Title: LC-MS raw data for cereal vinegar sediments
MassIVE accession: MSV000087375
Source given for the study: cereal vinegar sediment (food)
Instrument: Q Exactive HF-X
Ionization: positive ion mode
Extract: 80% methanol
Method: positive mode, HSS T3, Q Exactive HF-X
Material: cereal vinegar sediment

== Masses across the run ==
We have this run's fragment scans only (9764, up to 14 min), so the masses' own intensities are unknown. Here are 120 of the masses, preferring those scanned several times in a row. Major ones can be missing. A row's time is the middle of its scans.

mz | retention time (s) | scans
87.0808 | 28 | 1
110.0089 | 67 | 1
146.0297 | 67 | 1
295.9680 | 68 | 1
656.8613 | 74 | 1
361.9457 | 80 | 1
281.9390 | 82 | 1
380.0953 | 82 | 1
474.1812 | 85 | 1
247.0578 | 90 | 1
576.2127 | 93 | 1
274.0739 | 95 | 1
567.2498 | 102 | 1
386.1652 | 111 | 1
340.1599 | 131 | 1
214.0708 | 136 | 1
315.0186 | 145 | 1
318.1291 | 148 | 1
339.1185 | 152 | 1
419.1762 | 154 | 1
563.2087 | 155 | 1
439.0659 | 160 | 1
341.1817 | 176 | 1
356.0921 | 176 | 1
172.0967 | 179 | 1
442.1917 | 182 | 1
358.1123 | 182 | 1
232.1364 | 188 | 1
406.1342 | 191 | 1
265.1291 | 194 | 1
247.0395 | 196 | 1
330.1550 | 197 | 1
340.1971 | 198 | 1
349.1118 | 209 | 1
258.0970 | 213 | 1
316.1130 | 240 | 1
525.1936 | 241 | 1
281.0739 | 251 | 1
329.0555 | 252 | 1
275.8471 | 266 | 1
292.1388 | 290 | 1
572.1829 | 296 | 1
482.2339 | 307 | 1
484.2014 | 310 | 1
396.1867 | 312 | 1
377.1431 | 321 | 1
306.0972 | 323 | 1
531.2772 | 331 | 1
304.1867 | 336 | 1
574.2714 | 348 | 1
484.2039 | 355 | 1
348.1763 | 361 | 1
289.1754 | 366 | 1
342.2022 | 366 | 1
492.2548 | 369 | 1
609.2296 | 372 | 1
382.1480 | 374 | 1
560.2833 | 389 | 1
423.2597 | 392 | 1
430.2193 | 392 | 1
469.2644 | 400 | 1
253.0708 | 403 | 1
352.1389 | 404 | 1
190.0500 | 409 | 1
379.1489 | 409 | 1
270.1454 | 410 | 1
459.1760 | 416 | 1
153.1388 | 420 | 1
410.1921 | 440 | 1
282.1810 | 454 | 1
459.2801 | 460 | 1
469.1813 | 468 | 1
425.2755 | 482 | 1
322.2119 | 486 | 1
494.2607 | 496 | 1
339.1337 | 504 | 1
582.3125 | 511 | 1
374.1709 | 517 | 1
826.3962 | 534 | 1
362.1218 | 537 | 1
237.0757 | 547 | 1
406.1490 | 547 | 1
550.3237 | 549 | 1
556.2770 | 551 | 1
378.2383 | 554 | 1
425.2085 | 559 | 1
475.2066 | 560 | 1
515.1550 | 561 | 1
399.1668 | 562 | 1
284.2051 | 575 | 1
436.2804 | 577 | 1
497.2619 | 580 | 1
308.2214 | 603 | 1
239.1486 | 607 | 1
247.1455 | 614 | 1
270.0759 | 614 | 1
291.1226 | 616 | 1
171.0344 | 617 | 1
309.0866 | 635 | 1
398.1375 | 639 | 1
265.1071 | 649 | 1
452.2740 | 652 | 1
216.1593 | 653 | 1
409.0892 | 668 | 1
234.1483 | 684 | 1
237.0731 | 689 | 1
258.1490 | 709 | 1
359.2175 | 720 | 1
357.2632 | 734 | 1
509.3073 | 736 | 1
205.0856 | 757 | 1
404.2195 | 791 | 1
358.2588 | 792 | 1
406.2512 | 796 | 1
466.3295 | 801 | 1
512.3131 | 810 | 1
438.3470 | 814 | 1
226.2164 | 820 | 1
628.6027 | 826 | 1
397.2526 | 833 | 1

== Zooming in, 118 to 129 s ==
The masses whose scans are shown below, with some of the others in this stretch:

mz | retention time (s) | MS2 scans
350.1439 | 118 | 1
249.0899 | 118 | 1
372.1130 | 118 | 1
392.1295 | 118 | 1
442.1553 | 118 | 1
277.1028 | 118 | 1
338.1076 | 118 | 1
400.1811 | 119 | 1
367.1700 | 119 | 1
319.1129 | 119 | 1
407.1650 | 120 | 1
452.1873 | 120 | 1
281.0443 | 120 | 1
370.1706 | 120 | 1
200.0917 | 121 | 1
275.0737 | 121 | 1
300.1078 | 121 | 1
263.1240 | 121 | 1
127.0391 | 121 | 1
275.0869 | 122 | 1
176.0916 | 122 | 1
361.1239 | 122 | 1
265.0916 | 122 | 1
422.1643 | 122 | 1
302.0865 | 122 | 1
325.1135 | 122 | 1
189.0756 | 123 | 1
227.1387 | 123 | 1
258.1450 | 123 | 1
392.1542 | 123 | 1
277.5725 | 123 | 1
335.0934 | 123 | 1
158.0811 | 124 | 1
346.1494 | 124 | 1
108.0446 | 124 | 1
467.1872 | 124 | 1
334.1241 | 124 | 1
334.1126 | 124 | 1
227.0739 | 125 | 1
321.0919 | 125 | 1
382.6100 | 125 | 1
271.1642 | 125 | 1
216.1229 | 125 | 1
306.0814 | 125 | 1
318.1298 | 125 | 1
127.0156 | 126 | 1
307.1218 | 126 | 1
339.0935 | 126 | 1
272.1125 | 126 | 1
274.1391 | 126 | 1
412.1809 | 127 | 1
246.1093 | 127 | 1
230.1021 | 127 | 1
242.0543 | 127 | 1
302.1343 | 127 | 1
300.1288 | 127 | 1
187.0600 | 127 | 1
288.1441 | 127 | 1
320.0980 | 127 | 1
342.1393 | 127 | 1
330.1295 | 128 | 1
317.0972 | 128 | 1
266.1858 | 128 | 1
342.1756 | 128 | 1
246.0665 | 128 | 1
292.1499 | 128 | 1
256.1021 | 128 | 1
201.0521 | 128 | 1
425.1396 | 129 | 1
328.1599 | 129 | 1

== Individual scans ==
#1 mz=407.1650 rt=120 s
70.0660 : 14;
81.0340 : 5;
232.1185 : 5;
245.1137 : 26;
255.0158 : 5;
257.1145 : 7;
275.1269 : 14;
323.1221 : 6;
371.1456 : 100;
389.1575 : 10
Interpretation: Likely formula C16H26N2O10 ([M+H]+, ion C16H27N2O10+). (p = 0.74).
Annotated peaks: 389.1575 C16H25N2O9+ | 371.1456 C16H23N2O8+ | 257.1145 C11H17N2O5+ | 245.1137 C10H17N2O5+ | 232.1185 C10H18NO5+ | 81.0340 C5H5O+ | 70.0660 C4H8N+

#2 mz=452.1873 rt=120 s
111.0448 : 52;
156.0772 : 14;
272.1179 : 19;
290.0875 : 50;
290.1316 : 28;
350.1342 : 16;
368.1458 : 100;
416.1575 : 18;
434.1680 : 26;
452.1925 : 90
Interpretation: By mass alone: 156.0772 C6H10N3O2+, 111.0448 C6H7O2+.

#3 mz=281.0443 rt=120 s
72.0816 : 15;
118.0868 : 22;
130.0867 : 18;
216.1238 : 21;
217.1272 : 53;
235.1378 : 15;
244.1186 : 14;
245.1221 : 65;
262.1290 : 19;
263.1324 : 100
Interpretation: By mass alone: 130.0867 C6H12NO2+, 118.0868 C5H12NO2+, 72.0816 C4H10N+.

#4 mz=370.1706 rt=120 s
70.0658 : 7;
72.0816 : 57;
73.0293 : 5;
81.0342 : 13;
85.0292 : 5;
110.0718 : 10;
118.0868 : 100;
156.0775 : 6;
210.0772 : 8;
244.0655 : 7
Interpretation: By mass alone: 156.0775 C6H10N3O2+, 118.0868 C5H12NO2+, 110.0718 C5H8N3+, 85.0292 C4H5O2+, 81.0342 C5H5O+, 73.0293 C3H5O2+, 72.0816 C4H10N+, 70.0658 C4H8N+.

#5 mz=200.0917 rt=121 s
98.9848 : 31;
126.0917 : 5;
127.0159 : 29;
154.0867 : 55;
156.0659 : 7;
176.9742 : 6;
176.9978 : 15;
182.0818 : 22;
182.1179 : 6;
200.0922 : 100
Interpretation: Likely formula C9H13NO4 ([M+H]+, ion C9H14NO4+). (p = 0.75).
Annotated peaks: 200.0922 C9H14NO4+ precursor | 182.0818 C9H12NO3+ | 156.0659 C7H10NO3+ | 154.0867 C8H12NO2+ | 126.0917 C7H12NO+

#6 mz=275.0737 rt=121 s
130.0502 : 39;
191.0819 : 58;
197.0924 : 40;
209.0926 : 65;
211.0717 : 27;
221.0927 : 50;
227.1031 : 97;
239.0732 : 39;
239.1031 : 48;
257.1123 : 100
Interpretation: Probably not a sample metabolite as such: calcium adduct ion, CaC9H19N2O3S+. (p = 0.57)

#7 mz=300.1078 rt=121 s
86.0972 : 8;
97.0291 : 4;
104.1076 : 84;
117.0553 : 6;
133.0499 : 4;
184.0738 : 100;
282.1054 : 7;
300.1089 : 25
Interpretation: Formula candidates: C13H18NO7+ 0.89. If right, neutral C13H17NO7, [M+H]+. If C13H18NO7+: peaks explained: 133.0499 C5H9O4+, 117.0553 C5H9O3+, 104.1076 C5H14NO+, 97.0291 C5H5O2+, 86.0972 C5H12N+.

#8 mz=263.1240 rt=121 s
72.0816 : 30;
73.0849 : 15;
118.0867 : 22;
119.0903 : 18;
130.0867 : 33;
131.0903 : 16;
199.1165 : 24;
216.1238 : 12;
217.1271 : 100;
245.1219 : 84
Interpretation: By mass alone: 130.0867 C6H12NO2+, 118.0867 C5H12NO2+, 72.0816 C4H10N+.

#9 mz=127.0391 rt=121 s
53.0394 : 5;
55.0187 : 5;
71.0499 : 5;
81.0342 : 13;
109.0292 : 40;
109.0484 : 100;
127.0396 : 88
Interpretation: Composition C6H7O3+; not identified further.

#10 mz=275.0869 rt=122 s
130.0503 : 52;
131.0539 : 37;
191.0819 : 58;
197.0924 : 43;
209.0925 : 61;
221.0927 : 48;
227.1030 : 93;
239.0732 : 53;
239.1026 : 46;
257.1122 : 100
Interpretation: By mass alone: 130.0503 C5H8NO3+.

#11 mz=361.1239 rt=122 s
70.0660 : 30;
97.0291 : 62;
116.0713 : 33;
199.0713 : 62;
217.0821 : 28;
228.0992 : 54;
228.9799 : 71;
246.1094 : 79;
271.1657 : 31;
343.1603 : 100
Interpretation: Neutral losses: C6H10O5 to 199.0713. By mass alone: 116.0713 C5H10NO2+, 97.0291 C5H5O2+, 70.0660 C4H8N+.

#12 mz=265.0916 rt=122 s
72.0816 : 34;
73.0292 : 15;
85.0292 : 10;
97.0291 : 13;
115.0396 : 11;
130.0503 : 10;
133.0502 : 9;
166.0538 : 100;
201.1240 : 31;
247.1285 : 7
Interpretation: By mass alone: 133.0502 C5H9O4+, 130.0503 C5H8NO3+, 115.0396 C5H7O3+, 97.0291 C5H5O2+, 85.0292 C4H5O2+, 73.0292 C3H5O2+, 72.0816 C4H10N+.

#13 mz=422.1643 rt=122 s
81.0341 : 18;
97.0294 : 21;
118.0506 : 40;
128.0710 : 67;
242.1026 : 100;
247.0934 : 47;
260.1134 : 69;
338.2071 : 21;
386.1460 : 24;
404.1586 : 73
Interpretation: Neutral losses: 2 H2O to 386.1460, C6H10O5 to 260.1134, C6H12O6 to 242.1026. By mass alone: 128.0710 C6H10NO2+, 118.0506 C4H8NO3+, 97.0294 C5H5O2+, 81.0341 C5H5O+.

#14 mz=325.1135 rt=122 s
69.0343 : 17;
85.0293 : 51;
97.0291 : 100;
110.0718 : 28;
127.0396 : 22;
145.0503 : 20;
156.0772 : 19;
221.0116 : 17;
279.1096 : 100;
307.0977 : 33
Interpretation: Neutral losses: CH2O2 to 279.1096, C6H12O6 to 145.0503. By mass alone: 156.0772 C6H10N3O2+, 145.0503 C6H9O4+, 127.0396 C6H7O3+, 110.0718 C5H8N3+, 97.0291 C5H5O2+, 85.0293 C4H5O2+, 69.0343 C4H5O+. Formula candidates: C13H17N4O6+ 0.43.

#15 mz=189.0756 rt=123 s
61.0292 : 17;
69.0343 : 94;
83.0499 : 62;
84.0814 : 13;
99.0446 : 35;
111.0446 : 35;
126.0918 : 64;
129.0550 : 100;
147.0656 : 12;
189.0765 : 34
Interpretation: Neutral losses: C2H2O to 147.0656, C2H4O2 to 129.0550. By mass alone: 129.0550 C6H9O3+, 126.0918 C7H12NO+, 111.0446 C6H7O2+, 99.0446 C5H7O2+, 84.0814 C5H10N+, 83.0499 C5H7O+, 69.0343 C4H5O+, 61.0292 C2H5O2+.

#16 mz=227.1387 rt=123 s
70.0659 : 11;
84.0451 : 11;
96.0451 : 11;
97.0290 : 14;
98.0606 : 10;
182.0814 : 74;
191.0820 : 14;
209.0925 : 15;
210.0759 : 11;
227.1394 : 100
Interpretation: Ion formula probably C11H19N2O3+. (p = 0.52).
Annotated peaks: 227.1394 C11H19N2O3+ precursor | 182.0814 C9H12NO3+ | 98.0606 C5H8NO+ | 97.0290 C5H5O2+ | 96.0451 C5H6NO+ | 84.0451 C4H6NO+ | 70.0659 C4H8N+

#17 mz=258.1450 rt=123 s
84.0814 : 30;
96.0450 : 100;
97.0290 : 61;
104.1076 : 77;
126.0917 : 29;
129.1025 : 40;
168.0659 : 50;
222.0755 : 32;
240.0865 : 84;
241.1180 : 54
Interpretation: Likely formula C11H19N3O4 ([M+H]+, ion C11H20N3O4+). (p = 0.82).
Annotated peaks: 168.0659 C8H10NO3+ | 129.1025 C6H13N2O+ | 126.0917 C7H12NO+ | 104.1076 C5H14NO+ | 97.0290 C5H5O2+ | 96.0450 C5H6NO+ | 84.0814 C5H10N+

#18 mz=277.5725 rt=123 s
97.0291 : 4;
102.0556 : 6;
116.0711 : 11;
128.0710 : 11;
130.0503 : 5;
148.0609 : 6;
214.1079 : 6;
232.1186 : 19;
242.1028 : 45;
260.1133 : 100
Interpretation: No confident match or formula.

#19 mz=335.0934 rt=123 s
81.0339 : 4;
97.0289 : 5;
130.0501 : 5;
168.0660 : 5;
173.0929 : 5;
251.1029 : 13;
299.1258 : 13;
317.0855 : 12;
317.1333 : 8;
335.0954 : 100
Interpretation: Probably not a sample metabolite as such: calcium adduct ion, CaC11H23N2O5S+. (p = 0.53)

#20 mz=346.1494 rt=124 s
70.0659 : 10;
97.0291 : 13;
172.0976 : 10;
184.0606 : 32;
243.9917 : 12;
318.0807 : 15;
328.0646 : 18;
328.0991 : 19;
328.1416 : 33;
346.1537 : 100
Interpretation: Neutral losses: H2O to 328.1416. By mass alone: 172.0976 C8H14NO3+, 97.0291 C5H5O2+, 70.0659 C4H8N+.

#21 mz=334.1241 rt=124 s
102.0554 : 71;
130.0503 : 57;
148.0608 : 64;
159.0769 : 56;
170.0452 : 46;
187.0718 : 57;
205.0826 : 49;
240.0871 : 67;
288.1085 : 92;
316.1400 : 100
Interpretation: Likely formula C12H19N3O8 ([M+H]+, ion C12H20N3O8+). (p = 0.97).
Annotated peaks: 240.0871 C11H14NO5+ | 205.0826 C7H13N2O5+ | 187.0718 C7H11N2O4+ | 170.0452 C7H8NO4+ | 159.0769 C6H11N2O3+ | 148.0608 C5H10NO4+ | 130.0503 C5H8NO3+ | 102.0554 C4H8NO2+

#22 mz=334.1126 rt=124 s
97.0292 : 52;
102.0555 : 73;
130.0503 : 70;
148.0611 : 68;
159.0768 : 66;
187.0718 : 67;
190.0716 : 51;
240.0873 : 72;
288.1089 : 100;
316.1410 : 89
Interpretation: Ion formula probably C13H20NO9+. This ion alone may not settle the call. (p = 0.61).
Annotated peaks: 288.1089 C12H18NO7+ | 240.0873 C11H14NO5+ | 190.0716 C7H12NO5+ | 148.0611 C5H10NO4+ | 130.0503 C5H8NO3+ | 102.0555 C4H8NO2+ | 97.0292 C5H5O2+

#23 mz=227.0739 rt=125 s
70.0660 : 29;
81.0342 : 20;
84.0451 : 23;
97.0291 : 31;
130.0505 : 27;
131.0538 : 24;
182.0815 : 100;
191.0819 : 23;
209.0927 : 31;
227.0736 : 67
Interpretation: Ion formula probably C10H12NO5+. The selected precursor is its M+1 isotope peak. (p = 0.63)

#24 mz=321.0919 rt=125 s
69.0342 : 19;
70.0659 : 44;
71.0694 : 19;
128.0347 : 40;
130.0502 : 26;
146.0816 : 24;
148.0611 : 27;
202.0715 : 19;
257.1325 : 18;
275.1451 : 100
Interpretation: By mass alone: 148.0611 C5H10NO4+, 146.0816 C6H12NO3+, 130.0502 C5H8NO3+, 128.0347 C5H6NO3+, 70.0659 C4H8N+, 69.0342 C4H5O+.

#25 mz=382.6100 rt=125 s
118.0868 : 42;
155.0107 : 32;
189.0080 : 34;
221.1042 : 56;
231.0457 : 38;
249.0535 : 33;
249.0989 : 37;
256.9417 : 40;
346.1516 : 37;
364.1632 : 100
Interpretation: By mass alone: 118.0868 C5H12NO2+.

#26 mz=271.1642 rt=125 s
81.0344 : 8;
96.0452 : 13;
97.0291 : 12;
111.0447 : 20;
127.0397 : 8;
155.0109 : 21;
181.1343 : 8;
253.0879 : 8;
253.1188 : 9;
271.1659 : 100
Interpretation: By mass alone: 127.0397 C6H7O3+, 111.0447 C6H7O2+, 97.0291 C5H5O2+, 96.0452 C5H6NO+, 81.0344 C5H5O+.

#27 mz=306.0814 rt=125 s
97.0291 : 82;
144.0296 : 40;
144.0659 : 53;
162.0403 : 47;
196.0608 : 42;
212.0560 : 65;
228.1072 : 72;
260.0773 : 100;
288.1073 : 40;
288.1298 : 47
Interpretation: Ion formula probably C11H16NO9+. (p = 0.84).
Annotated peaks: 260.0773 C10H14NO7+ | 212.0560 C9H10NO5+ | 196.0608 C9H10NO4+ | 162.0403 C5H8NO5+ | 144.0659 C6H10NO3+ | 144.0296 C5H6NO4+ | 97.0291 C5H5O2+

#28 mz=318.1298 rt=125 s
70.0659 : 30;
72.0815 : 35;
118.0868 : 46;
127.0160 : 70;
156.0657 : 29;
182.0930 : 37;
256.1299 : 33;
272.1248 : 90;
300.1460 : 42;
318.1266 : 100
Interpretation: Neutral losses: CH2O2 to 272.1248. By mass alone: 118.0868 C5H12NO2+, 72.0815 C4H10N+, 70.0659 C4H8N+.

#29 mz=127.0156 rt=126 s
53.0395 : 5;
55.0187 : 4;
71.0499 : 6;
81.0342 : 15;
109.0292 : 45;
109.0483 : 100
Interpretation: Ion formula probably C2H8O4P+. The call may need more than this one scan. Some main peaks are unassigned, so the spectrum may be mixed.

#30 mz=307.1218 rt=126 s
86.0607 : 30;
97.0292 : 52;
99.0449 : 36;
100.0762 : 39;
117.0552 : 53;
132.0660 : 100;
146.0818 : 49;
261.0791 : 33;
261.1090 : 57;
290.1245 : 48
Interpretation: By mass alone: 117.0552 C5H9O3+, 100.0762 C5H10NO+, 99.0449 C5H7O2+, 97.0292 C5H5O2+, 86.0607 C4H8NO+.

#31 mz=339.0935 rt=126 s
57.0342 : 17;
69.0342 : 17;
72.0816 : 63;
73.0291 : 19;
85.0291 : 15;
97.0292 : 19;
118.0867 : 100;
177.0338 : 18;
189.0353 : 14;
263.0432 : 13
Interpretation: Ion formula probably C13H15N4O7+. (p = 0.54).
Annotated peaks: 263.0432 C10H7N4O5+ | 97.0292 C5H5O2+ | 85.0291 C4H5O2+ | 73.0291 C3H5O2+ | 72.0816 C4H10N+ | 69.0342 C4H5O+ | 57.0342 C3H5O+

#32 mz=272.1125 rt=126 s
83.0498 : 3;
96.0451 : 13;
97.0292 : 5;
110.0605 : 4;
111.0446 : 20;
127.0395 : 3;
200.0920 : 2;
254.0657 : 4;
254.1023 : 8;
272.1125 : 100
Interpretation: Likely formula C12H17NO6 ([M+H]+, ion C12H18NO6+). (p = 0.84).
Annotated peaks: 272.1125 C12H18NO6+ precursor | 200.0920 C9H14NO4+ | 127.0395 C6H7O3+ | 111.0446 C6H7O2+ | 110.0605 C6H8NO+ | 97.0292 C5H5O2+ | 96.0451 C5H6NO+ | 83.0498 C5H7O+

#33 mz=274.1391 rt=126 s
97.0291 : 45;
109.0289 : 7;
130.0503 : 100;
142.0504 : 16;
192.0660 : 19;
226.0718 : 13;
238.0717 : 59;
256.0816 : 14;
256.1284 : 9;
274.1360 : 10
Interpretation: By mass alone: 142.0504 C6H8NO3+, 130.0503 C5H8NO3+, 109.0289 C6H5O2+, 97.0291 C5H5O2+.

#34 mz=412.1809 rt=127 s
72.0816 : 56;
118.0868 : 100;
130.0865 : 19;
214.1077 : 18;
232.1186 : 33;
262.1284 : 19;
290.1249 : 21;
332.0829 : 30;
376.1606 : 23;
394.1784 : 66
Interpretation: Likely formula C16H29NO11 ([M+H]+, ion C16H30NO11+). (p = 0.81).
Annotated peaks: 376.1606 C16H26NO9+ | 290.1249 C12H20NO7+ | 232.1186 C10H18NO5+ | 214.1077 C10H16NO4+ | 130.0865 C6H12NO2+ | 118.0868 C5H12NO2+ | 72.0816 C4H10N+

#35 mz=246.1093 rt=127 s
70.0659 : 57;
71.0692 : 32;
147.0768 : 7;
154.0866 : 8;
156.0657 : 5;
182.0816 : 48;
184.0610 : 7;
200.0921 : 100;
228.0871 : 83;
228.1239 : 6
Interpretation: Ion formula probably C9H16N3O5+. This ion alone may not settle the call.

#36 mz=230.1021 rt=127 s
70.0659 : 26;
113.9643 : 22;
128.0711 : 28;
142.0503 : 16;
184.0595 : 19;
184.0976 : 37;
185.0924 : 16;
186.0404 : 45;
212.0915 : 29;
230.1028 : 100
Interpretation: Likely formula C10H15NO5 ([M+H]+, ion C10H16NO5+). (p = 0.83).
Annotated peaks: 230.1028 C10H16NO5+ precursor | 186.0404 C7H8NO5+ | 184.0976 C9H14NO3+ | 142.0503 C6H8NO3+ | 128.0711 C6H10NO2+ | 70.0659 C4H8N+

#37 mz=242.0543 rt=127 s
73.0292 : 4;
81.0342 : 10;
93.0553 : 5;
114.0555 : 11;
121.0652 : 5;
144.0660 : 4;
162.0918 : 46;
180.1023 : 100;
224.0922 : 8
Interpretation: By mass alone: 93.0553 C3H9O3+, 81.0342 C5H5O+.

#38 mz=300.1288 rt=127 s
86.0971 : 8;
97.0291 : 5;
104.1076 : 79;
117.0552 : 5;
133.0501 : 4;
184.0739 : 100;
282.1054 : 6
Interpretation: By mass alone: 117.0552 C5H9O3+, 104.1076 C5H14NO+, 86.0971 C5H12N+.

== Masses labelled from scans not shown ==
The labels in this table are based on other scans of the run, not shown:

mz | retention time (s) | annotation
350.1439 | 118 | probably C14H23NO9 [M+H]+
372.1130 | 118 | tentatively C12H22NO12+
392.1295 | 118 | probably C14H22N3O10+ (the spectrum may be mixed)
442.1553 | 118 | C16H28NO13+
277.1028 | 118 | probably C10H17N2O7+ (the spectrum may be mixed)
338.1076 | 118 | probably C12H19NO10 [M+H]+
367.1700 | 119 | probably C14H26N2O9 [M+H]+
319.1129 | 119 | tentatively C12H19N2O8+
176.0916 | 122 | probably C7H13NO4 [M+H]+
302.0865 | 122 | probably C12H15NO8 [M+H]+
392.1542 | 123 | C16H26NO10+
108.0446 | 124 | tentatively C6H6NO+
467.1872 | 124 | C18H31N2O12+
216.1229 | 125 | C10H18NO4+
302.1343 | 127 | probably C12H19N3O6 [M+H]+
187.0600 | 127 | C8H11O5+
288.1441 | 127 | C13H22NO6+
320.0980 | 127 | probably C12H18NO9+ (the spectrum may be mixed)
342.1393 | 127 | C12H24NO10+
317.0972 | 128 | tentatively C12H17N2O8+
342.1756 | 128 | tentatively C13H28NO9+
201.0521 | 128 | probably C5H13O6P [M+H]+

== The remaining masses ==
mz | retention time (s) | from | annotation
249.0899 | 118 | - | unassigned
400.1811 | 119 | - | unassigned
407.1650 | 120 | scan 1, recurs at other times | probably C16H26N2O10 [M+H]+ (perhaps background, or a peak's tail)
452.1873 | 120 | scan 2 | unassigned
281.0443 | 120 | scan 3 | unassigned
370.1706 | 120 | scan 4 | unassigned
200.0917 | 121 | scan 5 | probably C9H13NO4 [M+H]+
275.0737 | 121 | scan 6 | probably a calcium adduct ion
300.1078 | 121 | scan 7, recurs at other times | unassigned (perhaps background, or a peak's tail)
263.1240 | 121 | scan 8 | unassigned
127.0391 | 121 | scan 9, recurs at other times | probably C6H7O3+ (perhaps background, or a peak's tail)
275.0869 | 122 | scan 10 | unassigned
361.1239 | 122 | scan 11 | unassigned
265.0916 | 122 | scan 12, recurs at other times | unassigned (perhaps background, or a peak's tail)
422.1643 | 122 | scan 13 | unassigned
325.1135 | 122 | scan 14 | unassigned
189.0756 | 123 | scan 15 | unassigned
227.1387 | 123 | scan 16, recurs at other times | tentatively C11H19N2O3+ (perhaps background, or a peak's tail)
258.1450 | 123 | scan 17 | probably C11H19N3O4 [M+H]+
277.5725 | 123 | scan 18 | unassigned
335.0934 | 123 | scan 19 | probably a calcium adduct ion
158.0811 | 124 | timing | probably [M+H-H2O]+ of the molecule that gives 176.0916 (C7H13NO4)
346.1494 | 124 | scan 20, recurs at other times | unassigned (perhaps background, or a peak's tail)
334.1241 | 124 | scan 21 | probably C12H19N3O8 [M+H]+
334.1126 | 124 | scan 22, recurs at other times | tentatively C13H20NO9+ (perhaps background, or a peak's tail)
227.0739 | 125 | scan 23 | perhaps an isotope peak of C10H12NO5+
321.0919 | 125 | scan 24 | unassigned
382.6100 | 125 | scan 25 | unassigned
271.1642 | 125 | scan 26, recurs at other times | unassigned (perhaps background, or a peak's tail)
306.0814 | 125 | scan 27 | tentatively C11H16NO9+
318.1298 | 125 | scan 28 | unassigned
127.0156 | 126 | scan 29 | tentatively C2H8O4P+ (the spectrum may be mixed)
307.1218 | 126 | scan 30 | unassigned
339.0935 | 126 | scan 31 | tentatively C13H15N4O7+
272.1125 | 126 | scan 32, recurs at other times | probably C12H17NO6 [M+H]+ (perhaps background, or a peak's tail)
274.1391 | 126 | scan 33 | unassigned
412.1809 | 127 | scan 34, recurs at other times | probably C16H29NO11 [M+H]+ (perhaps background, or a peak's tail)
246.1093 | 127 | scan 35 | tentatively C9H16N3O5+
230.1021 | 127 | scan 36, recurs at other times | probably C10H15NO5 [M+H]+ (perhaps background, or a peak's tail)
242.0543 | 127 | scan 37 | unassigned
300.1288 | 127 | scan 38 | unassigned
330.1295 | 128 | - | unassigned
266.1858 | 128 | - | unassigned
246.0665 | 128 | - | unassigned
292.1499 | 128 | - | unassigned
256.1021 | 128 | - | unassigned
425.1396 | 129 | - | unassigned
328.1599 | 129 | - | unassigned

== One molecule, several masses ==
- At 122 s, 2 masses probably come from one molecule, C7H13NO4: 176.0916 [M+H]+ and 158.0811 [M+H-H2O]+.